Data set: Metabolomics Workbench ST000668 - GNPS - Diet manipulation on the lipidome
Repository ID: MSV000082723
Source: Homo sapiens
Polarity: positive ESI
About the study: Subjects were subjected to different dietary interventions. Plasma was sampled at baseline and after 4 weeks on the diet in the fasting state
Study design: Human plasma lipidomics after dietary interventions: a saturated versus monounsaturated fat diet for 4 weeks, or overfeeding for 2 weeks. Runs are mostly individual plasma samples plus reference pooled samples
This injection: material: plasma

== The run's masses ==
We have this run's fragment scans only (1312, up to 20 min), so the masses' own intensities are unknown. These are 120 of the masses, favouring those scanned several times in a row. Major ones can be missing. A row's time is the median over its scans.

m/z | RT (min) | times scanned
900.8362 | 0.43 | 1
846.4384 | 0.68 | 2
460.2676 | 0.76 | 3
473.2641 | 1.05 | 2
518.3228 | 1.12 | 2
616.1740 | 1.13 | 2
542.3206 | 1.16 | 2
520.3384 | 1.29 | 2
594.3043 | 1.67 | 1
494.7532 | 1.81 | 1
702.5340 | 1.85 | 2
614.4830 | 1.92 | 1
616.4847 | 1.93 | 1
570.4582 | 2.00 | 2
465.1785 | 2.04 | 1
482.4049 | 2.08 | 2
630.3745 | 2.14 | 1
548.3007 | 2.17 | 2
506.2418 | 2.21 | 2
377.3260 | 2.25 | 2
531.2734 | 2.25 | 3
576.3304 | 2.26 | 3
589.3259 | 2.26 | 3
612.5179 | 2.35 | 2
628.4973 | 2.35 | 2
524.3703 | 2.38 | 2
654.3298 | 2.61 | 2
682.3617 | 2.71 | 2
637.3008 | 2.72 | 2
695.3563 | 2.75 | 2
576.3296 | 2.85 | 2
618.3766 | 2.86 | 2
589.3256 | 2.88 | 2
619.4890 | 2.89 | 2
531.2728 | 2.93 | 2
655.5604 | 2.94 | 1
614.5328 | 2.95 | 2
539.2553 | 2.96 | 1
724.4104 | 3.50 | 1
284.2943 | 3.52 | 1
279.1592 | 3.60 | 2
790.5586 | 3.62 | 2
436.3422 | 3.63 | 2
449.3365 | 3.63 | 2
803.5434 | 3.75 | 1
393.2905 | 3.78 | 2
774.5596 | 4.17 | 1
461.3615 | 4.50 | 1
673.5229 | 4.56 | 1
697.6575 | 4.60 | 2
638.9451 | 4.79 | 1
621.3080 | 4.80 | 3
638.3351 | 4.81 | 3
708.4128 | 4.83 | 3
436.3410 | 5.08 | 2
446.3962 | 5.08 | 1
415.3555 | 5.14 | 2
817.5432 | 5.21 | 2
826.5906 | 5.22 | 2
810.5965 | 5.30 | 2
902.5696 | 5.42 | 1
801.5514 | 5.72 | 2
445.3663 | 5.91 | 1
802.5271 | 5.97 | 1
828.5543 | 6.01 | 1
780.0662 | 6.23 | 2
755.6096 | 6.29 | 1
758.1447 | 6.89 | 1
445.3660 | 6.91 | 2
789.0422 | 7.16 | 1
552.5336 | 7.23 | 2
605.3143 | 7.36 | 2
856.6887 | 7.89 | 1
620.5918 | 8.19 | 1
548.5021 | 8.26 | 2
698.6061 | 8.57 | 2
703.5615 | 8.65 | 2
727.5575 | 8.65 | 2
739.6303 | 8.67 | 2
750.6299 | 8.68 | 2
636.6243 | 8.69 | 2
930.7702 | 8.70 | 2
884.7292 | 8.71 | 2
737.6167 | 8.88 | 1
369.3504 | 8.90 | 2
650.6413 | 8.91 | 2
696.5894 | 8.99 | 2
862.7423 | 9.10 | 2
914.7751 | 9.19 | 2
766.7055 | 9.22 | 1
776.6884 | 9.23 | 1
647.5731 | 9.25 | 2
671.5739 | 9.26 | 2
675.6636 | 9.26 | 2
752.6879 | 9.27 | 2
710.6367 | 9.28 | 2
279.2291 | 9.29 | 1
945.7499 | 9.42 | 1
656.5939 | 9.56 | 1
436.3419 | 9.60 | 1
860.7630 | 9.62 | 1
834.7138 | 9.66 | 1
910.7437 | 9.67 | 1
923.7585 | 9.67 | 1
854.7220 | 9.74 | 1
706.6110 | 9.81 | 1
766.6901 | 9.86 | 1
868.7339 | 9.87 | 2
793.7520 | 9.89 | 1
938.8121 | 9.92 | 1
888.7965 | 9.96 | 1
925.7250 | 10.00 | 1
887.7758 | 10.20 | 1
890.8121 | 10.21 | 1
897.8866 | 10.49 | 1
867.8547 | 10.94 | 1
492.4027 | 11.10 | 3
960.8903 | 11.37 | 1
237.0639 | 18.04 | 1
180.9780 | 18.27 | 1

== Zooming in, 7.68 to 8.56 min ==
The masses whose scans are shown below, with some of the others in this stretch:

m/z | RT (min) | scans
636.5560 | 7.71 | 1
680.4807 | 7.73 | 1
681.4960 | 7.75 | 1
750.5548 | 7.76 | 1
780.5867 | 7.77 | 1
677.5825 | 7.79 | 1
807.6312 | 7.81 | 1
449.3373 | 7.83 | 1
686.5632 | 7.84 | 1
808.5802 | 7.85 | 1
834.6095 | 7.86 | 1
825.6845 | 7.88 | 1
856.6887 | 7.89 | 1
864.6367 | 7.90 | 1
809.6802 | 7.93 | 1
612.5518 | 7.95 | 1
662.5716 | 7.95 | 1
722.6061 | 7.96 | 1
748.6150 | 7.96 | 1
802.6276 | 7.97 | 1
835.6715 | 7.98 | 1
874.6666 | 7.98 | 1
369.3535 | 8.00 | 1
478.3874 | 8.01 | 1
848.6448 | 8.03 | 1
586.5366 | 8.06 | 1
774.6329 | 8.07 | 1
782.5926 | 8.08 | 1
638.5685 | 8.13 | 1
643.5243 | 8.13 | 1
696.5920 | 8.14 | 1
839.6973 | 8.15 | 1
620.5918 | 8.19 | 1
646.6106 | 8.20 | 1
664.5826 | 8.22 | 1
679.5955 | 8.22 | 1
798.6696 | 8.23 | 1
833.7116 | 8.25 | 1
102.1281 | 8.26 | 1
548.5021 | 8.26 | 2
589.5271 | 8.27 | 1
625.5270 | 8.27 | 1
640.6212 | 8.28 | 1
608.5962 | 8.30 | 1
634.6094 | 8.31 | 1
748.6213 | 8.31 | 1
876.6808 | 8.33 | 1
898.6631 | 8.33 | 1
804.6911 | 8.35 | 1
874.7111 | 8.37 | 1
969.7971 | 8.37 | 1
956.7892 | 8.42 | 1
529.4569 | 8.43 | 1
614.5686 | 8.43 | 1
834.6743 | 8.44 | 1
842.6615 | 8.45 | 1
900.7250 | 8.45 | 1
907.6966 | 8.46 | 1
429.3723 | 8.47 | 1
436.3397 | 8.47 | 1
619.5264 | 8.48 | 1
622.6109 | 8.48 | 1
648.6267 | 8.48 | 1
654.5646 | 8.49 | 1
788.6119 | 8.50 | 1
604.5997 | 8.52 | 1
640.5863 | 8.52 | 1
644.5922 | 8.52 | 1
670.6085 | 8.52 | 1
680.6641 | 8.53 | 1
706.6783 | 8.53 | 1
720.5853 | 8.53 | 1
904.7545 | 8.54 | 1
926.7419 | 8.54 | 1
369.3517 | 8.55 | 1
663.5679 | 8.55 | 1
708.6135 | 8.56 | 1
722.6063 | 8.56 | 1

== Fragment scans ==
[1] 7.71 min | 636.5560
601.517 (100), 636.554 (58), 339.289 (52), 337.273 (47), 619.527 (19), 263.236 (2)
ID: Fragments are those of a diacylglycerol. Mass fits DG 18:1_18:2, C39H70O5, as [M+NH4]+.
Peak assignments: 636.554 = C39H74NO5+ (precursor) | 619.527 = C39H71O5+ (NH3 lost) | 601.517 = C39H69O4+ (H2O + NH3 lost) | 339.289 = C21H39O3+ | 337.273 = C21H37O3+

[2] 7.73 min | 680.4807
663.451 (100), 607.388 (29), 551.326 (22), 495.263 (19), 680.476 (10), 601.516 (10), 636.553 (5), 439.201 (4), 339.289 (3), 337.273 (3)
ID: [M+NH4]+ of C42H63O4P, probably Tris(2,4-di-tert-butylphenyl)phosphate, CC(C)(C)c1ccc(OP(=O)(Oc2ccc(C(C)(C)C)cc2C(C)(C)C)Oc2ccc(C(C)(C)C)cc2C(C)(C)C)c(C(C)(C)C)c1. Estimated probability 0.73. Class: Organic phosphoric acids and derivatives.
Structure candidates for C42H63O4P [M+NH4]+, most likely first: Tris(2,4-di-tert-butylphenyl)phosphate, CC(C)(C)c1ccc(OP(=O)(Oc2ccc(C(C)(C)C)cc2C(C)(C)C)Oc2ccc(C(C)(C)C)cc2C(C)(C)C)c(C(C)(C)C)c1 (0.73) | tris(3,5-ditert-butylphenyl) phosphate, CC(C)(C)c1cc(OP(=O)(Oc2cc(C(C)(C)C)cc(C(C)(C)C)c2)Oc2cc(C(C)(C)C)cc(C(C)(C)C)c2)cc(C(C)(C)C)c1 (0.04) | other (0.23)
Peak assignments: 680.476 = C42H67NO4P+ (precursor) | 663.451 = C42H64O4P+ (NH3 lost) | 607.388 = C38H56O4P+ (C4H11N lost) | 551.326 = C34H48O4P+ (C8H19N lost) | 495.263 = C30H40O4P+ (C12H27N lost)

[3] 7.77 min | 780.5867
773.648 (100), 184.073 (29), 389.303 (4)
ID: Best ion formula, uncertain: C45H83NO7P+. Much of the strong signal is not assigned to this ion.

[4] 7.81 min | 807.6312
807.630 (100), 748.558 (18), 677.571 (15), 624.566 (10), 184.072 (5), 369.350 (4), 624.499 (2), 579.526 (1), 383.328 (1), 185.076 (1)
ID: [M+Na]+ of SM 40:2;O2, C45H89N2O6P. Estimated probability 0.91.
Peak assignments: 807.630 = C45H89N2NaO6P+ (precursor) | 748.558 = C42H80NNaO6P+ (C3H9N lost)

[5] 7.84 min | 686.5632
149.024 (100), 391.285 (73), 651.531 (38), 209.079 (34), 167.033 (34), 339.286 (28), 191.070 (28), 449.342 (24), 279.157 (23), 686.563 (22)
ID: Best ion formula, uncertain: C41H77NNaO5+. This ion alone may not settle the call. Estimated probability 0.61.
Peak assignments: 686.563 = C41H77NNaO5+ (precursor) | 339.286 = C19H40NaO3+ | 279.157 = C14H24NaO4+ | 209.079 = C9H14NaO4+ | 191.070 = C11H11O3+ | 167.033 = C6H8NaO4+ | 149.024 = C8H5O3+

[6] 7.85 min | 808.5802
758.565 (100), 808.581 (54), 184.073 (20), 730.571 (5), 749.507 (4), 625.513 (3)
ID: Probably PC 38:5, C46H82NO8P, as [M+H]+. This scan alone may not settle the call. Estimated probability 0.79.
Peak assignments: 808.581 = C46H83NO8P+ (precursor) | 758.565 = C42H81NO8P+ (C4H2 lost) | 184.073 = C5H15NO4P+

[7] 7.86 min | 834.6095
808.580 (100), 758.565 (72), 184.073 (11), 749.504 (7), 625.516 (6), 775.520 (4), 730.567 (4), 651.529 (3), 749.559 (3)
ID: Best ion formula, uncertain: C47H90KNO6P+. This ion alone may not settle the call.

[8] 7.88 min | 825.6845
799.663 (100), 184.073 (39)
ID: Best ion formula, uncertain: C48H94N2O6P+. This scan alone may not settle the call.

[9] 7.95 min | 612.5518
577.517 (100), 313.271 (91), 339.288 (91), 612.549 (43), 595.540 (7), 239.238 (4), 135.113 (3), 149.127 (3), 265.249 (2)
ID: The ion is C37H74NO5+. Estimated probability 0.94. Class: Glycerolipids. This scan alone may not settle the call.
Peak assignments: 612.549 = C37H74NO5+ (precursor) | 577.517 = C37H69O4+ (H2O + NH3 lost) | 339.288 = C21H39O3+ | 239.238 = C16H31O+

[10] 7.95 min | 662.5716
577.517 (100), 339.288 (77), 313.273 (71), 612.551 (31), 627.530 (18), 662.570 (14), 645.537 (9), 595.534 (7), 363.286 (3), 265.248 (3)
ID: diacylglycerol; DG 38:4; C41H72O5; [M+NH4]+.
Peak assignments: 662.570 = C41H76NO5+ (precursor) | 577.517 = C37H69O4+ (C4H7NO lost) | 339.288 = C21H39O3+ | 313.273 = C19H37O3+

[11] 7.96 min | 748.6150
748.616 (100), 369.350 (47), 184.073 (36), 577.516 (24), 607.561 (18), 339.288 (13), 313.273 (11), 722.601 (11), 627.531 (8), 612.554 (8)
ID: Lipid: PC O-34:0 (C42H86NO7P, [M+H]+). Only the total of carbons and double bonds is known.
Peak assignments: 748.616 = C42H87NO7P+ (precursor) | 722.601 = C40H85NO7P+ (C2H2 lost) | 369.350 = C27H45+ | 339.288 = C21H39O3+ | 313.273 = C19H37O3+ | 184.073 = C5H15NO4P+

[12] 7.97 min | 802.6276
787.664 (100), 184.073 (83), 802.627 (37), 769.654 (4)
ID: Fragments are those of a phosphatidylcholine. Mass fits PC 37:1, C45H88NO8P, as [M+H]+.
Peak assignments: 802.627 = C45H89NO8P+ (precursor) | 184.073 = C5H15NO4P+

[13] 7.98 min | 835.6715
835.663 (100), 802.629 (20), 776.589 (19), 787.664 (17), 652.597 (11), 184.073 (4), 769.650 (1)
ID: Best ion formula, uncertain: C49H92N2O6P+. This scan alone may not settle the call.

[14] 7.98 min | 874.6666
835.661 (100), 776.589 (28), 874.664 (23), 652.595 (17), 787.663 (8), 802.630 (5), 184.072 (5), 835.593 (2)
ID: Likely formula C52H92NO7P ([M+H]+, ion C52H93NO7P+). This scan alone may not settle the call. Estimated probability 0.74.
Peak assignments: 874.664 = C52H93NO7P+ (precursor) | 835.661 = C50H92O7P+ (C2HN lost) | 776.589 = C50H81O4P+• | 184.072 = C5H15NO4P+

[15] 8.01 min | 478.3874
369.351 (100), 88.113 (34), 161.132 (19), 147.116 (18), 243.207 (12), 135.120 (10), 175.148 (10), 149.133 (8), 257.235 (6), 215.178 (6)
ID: Best ion formula, uncertain: C29H52NO4+. Estimated probability 0.81. Class: Steroids and steroid derivatives.
Peak assignments: 369.351 = C27H45+ (C2H7NO4 lost) | 175.148 = C13H19+ | 161.132 = C12H17+ | 149.133 = C11H17+ | 147.116 = C11H15+

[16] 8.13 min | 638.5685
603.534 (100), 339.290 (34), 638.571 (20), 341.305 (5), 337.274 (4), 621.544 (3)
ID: [M+NH4]+ of DG 18:1_18:1, C39H72O5 (rule-based lipid annotation).
Peak assignments: 638.571 = C39H76NO5+ (precursor) | 603.534 = C39H71O4+ (H2O + NH3 lost) | 341.305 = C21H41O3+ | 339.290 = C21H39O3+ | 337.274 = C21H37O3+

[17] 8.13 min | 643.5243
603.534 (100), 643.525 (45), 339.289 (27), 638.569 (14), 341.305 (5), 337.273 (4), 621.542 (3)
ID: Appears at about the same time as scan 16, and the two masses fit one molecule, C39H72O5, as [M+NH4]+ there and [M+Na]+ here. The ion is then C39H72NaO5+.
Peak assignments: 643.525 = C39H72NaO5+ (precursor) | 341.305 = C21H41O3+

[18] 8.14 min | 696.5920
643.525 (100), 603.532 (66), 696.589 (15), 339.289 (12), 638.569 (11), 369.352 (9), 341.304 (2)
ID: The ion is C45H78NO4+. This scan alone may not settle the call.

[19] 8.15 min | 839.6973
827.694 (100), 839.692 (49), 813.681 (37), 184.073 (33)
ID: Tentatively the lipid SM 44:3;O2 (C49H95N2O6P, [M+H]+). Estimated probability 0.64.
Peak assignments: 839.692 = C49H96N2O6P+ (precursor) | 813.681 = C47H94N2O6P+ (C2H2 lost) | 184.073 = C5H15NO4P+

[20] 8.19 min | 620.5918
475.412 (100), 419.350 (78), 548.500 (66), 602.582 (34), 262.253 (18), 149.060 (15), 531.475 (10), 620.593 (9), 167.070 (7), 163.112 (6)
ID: The ion is C40H78NO3+. This scan alone may not settle the call. Much of the strong signal is not assigned to this ion.

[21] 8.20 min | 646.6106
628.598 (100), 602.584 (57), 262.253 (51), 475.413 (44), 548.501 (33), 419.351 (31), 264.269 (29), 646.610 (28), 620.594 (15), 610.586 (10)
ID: Best ion formula, uncertain: C42H80NO3+. Estimated probability 0.86. Class: Sphingolipids.
Peak assignments: 646.610 = C42H80NO3+ (precursor) | 620.594 = C40H78NO3+ (C2H2 lost) | 602.584 = C40H76NO2+ (C2H4O lost) | 548.501 = C35H66NO3+ (C7H14 lost) | 475.413 = C31H55O3+ (C11H25N lost) | 419.351 = C27H47O3+ | 264.269 = C18H34N+ | 262.253 = C18H32N+

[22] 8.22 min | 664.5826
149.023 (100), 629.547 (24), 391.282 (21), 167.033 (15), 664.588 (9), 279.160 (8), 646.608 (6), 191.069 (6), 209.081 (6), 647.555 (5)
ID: Best ion formula, uncertain: C41H78NO5+.
Peak assignments: 664.588 = C41H78NO5+ (precursor) | 629.547 = C41H73O4+ (H2O + NH3 lost) | 279.160 = C16H23O4+ | 209.081 = C11H13O4+ | 191.069 = C11H11O3+ | 167.033 = C8H7O4+ | 149.023 = C8H5O3+

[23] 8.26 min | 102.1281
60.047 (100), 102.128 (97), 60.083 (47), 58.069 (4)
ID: Best ion formula, uncertain: C6H16N+. Much of the strong signal is not assigned to this ion.

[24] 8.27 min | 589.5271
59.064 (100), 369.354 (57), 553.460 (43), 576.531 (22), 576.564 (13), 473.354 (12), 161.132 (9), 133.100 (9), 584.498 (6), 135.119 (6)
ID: The ion is C37H69N2O3+. This ion alone may not settle the call. Much of the strong signal is not assigned to this ion.

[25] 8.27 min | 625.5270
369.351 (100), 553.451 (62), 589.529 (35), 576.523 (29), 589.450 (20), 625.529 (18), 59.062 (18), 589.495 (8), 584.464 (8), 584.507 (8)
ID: Best ion formula, uncertain: C40H69N2O3+. This ion alone may not settle the call. Estimated probability 0.59.
Peak assignments: 625.529 = C40H69N2O3+ (precursor) | 584.507 = C38H66NO3+ (C2H3N lost) | 553.451 = C36H59NO3+• | 369.351 = C27H45+

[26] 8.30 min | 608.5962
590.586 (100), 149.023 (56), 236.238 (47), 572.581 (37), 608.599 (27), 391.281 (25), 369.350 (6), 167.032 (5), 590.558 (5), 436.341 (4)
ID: Tentatively the lipid Cer 39:1;O2 (C39H77NO3, [M+H]+). This scan alone may not settle the call. Estimated probability 0.56.
Peak assignments: 608.599 = C39H78NO3+ (precursor) | 590.586 = C39H76NO2+ (H2O lost) | 572.581 = C39H74NO+ (2 H2O lost) | 236.238 = C16H30N+

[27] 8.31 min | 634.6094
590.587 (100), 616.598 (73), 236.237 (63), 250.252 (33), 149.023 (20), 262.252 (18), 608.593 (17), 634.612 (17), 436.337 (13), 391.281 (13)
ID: The ion is C41H80NO3+. This scan alone may not settle the call. Estimated probability 0.95.
Peak assignments: 634.612 = C41H80NO3+ (precursor) | 590.587 = C39H76NO2+ (C2H4O lost) | 262.252 = C18H32N+ | 250.252 = C17H32N+ | 236.237 = C16H30N+

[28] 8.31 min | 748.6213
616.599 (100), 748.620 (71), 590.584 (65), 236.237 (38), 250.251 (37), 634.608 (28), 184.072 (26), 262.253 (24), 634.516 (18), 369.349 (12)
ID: Formula candidates: C49H82NO4+ 0.52. If C49H82NO4+: assigned product ions: 634.516 C42H68NO3+, 616.599 C41H78NO2+, 590.584 C39H76NO2+, 369.349 C27H45+, 262.253 C18H32N+, 250.251 C17H32N+, 236.237 C16H30N+.

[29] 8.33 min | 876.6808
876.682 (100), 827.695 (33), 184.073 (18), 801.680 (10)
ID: Best ion formula, uncertain: C52H95NO7P+.

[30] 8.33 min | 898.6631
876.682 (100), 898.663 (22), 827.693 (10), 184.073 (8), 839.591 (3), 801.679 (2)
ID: Best ion formula, uncertain: C52H94NNaO7P+. This ion alone may not settle the call. Much of the strong signal is not assigned to this ion.

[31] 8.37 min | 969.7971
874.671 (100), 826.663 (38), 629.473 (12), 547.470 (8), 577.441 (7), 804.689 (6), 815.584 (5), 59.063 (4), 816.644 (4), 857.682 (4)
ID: Best ion formula, uncertain: C56H110N2O8P+.

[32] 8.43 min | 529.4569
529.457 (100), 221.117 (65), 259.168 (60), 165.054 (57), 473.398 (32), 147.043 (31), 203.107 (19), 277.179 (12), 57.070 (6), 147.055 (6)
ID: Precursor loses C4H8 to 473.398. Fragments with one fitting formula: 57.070 C4H9+.

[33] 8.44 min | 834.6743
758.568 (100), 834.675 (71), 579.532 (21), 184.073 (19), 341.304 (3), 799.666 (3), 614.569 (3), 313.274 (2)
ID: The ion is C48H93NNaO8+. This ion alone may not settle the call.

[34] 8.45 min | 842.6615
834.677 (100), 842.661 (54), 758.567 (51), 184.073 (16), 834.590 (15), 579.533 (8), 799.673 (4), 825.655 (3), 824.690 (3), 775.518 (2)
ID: Best ion formula, uncertain: C48H93NO8P+.

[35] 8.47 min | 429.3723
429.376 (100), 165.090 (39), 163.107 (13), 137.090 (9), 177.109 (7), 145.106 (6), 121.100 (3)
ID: Best ion formula, uncertain: C29H49O2+. This scan alone may not settle the call.

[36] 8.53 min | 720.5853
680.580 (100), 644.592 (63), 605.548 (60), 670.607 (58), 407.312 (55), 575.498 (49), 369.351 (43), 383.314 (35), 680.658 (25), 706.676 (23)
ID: The ion is C45H79NNaO4+. This ion alone may not settle the call.

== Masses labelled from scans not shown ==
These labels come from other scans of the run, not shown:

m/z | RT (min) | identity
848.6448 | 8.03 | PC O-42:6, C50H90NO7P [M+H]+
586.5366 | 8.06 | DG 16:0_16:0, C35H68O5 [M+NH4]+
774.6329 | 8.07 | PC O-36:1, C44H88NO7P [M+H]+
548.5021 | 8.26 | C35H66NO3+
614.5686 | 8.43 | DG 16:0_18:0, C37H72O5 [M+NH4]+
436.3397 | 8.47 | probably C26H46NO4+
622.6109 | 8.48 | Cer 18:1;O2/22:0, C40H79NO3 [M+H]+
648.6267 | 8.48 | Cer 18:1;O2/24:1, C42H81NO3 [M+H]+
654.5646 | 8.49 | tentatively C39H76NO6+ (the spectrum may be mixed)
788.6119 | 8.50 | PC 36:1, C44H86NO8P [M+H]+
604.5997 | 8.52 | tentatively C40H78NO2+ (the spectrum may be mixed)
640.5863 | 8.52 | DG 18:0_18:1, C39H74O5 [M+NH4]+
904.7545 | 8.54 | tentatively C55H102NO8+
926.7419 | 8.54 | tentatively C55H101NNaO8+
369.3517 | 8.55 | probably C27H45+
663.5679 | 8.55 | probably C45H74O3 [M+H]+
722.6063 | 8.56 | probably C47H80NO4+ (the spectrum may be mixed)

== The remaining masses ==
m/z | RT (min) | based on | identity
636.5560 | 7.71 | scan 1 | DG 18:1_18:2, C39H70O5 [M+NH4]+
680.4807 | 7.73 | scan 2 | likely Tris(2,4-di-tert-butylphenyl)phosphate, C42H63O4P [M+NH4]+, usually a lab contaminant
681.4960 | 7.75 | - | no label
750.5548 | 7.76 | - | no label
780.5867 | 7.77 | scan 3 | tentatively C45H83NO7P+ (the spectrum may be mixed)
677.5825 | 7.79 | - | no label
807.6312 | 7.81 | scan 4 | SM 40:2;O2, C45H89N2O6P [M+Na]+
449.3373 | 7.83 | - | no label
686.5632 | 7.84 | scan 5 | tentatively C41H77NNaO5+
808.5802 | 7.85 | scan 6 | likely PC 38:5, C46H82NO8P [M+H]+
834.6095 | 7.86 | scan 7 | tentatively C47H90KNO6P+
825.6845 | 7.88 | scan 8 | tentatively C48H94N2O6P+
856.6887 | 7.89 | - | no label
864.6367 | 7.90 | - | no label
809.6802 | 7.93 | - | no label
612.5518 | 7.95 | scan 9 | probably C37H74NO5+
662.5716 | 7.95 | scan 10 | DG 38:4, C41H72O5 [M+NH4]+
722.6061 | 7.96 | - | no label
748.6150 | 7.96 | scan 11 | PC O-34:0, C42H86NO7P [M+H]+
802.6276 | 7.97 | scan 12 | PC 37:1, C45H88NO8P [M+H]+
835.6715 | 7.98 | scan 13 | tentatively C49H92N2O6P+
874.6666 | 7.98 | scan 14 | probably C52H92NO7P [M+H]+
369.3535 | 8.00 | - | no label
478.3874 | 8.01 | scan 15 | tentatively C29H52NO4+
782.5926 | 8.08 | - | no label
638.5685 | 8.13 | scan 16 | DG 18:1_18:1, C39H72O5 [M+NH4]+
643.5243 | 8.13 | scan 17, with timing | probably [M+Na]+ of the molecule that gives 638.5685 (DG 18:1_18:1)
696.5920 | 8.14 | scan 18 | probably C45H78NO4+
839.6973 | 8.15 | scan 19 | tentatively SM 44:3;O2, C49H95N2O6P [M+H]+
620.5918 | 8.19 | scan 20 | probably C40H78NO3+ (the spectrum may be mixed)
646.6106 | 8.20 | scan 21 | tentatively C42H80NO3+
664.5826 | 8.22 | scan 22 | tentatively C41H78NO5+
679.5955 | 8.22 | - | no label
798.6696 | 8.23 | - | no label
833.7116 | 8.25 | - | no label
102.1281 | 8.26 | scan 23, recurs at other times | tentatively C6H16N+ (the spectrum may be mixed) (perhaps background, or a peak's tail)
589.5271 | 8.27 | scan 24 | probably C37H69N2O3+ (the spectrum may be mixed)
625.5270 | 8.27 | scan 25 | tentatively C40H69N2O3+
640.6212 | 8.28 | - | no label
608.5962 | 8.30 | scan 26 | tentatively Cer 39:1;O2, C39H77NO3 [M+H]+
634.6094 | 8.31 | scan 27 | probably C41H80NO3+
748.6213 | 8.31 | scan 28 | no label
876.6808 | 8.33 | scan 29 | tentatively C52H95NO7P+
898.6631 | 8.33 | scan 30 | tentatively C52H94NNaO7P+ (the spectrum may be mixed)
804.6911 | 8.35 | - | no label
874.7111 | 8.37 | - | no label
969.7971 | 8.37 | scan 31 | tentatively C56H110N2O8P+
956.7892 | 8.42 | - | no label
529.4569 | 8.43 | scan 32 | no label
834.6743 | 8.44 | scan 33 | probably C48H93NNaO8+
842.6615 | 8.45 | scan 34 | tentatively C48H93NO8P+
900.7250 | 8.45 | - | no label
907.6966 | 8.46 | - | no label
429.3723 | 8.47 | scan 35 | tentatively C29H49O2+
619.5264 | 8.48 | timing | probably [M+Na]+ of the molecule that gives 614.5686 (DG 16:0_18:0)
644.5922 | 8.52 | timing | probably [M+Na]+ of the molecule that gives 622.6109 (Cer 18:1;O2/22:0)
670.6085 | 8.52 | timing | probably [M+Na]+ of the molecule that gives 648.6267 (Cer 18:1;O2/24:1)
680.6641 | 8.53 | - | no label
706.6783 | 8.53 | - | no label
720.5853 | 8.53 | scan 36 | probably C45H79NNaO4+
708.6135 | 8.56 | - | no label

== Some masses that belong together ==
- At 8.13 min, 2 masses probably come from one molecule, DG 18:1_18:1 (C39H72O5): 638.5685 [M+NH4]+ and 643.5243 [M+Na]+.
- At 8.43 min, 2 masses probably come from one molecule, DG 16:0_18:0 (C37H72O5): 614.5686 [M+NH4]+ and 619.5264 [M+Na]+.
- At 8.48 min, 2 masses probably come from one molecule, Cer 18:1;O2/22:0 (C40H79NO3): 622.6109 [M+H]+ and 644.5922 [M+Na]+.
- At 8.48 min, 2 masses probably come from one molecule, Cer 18:1;O2/24:1 (C42H81NO3): 648.6267 [M+H]+ and 670.6085 [M+Na]+.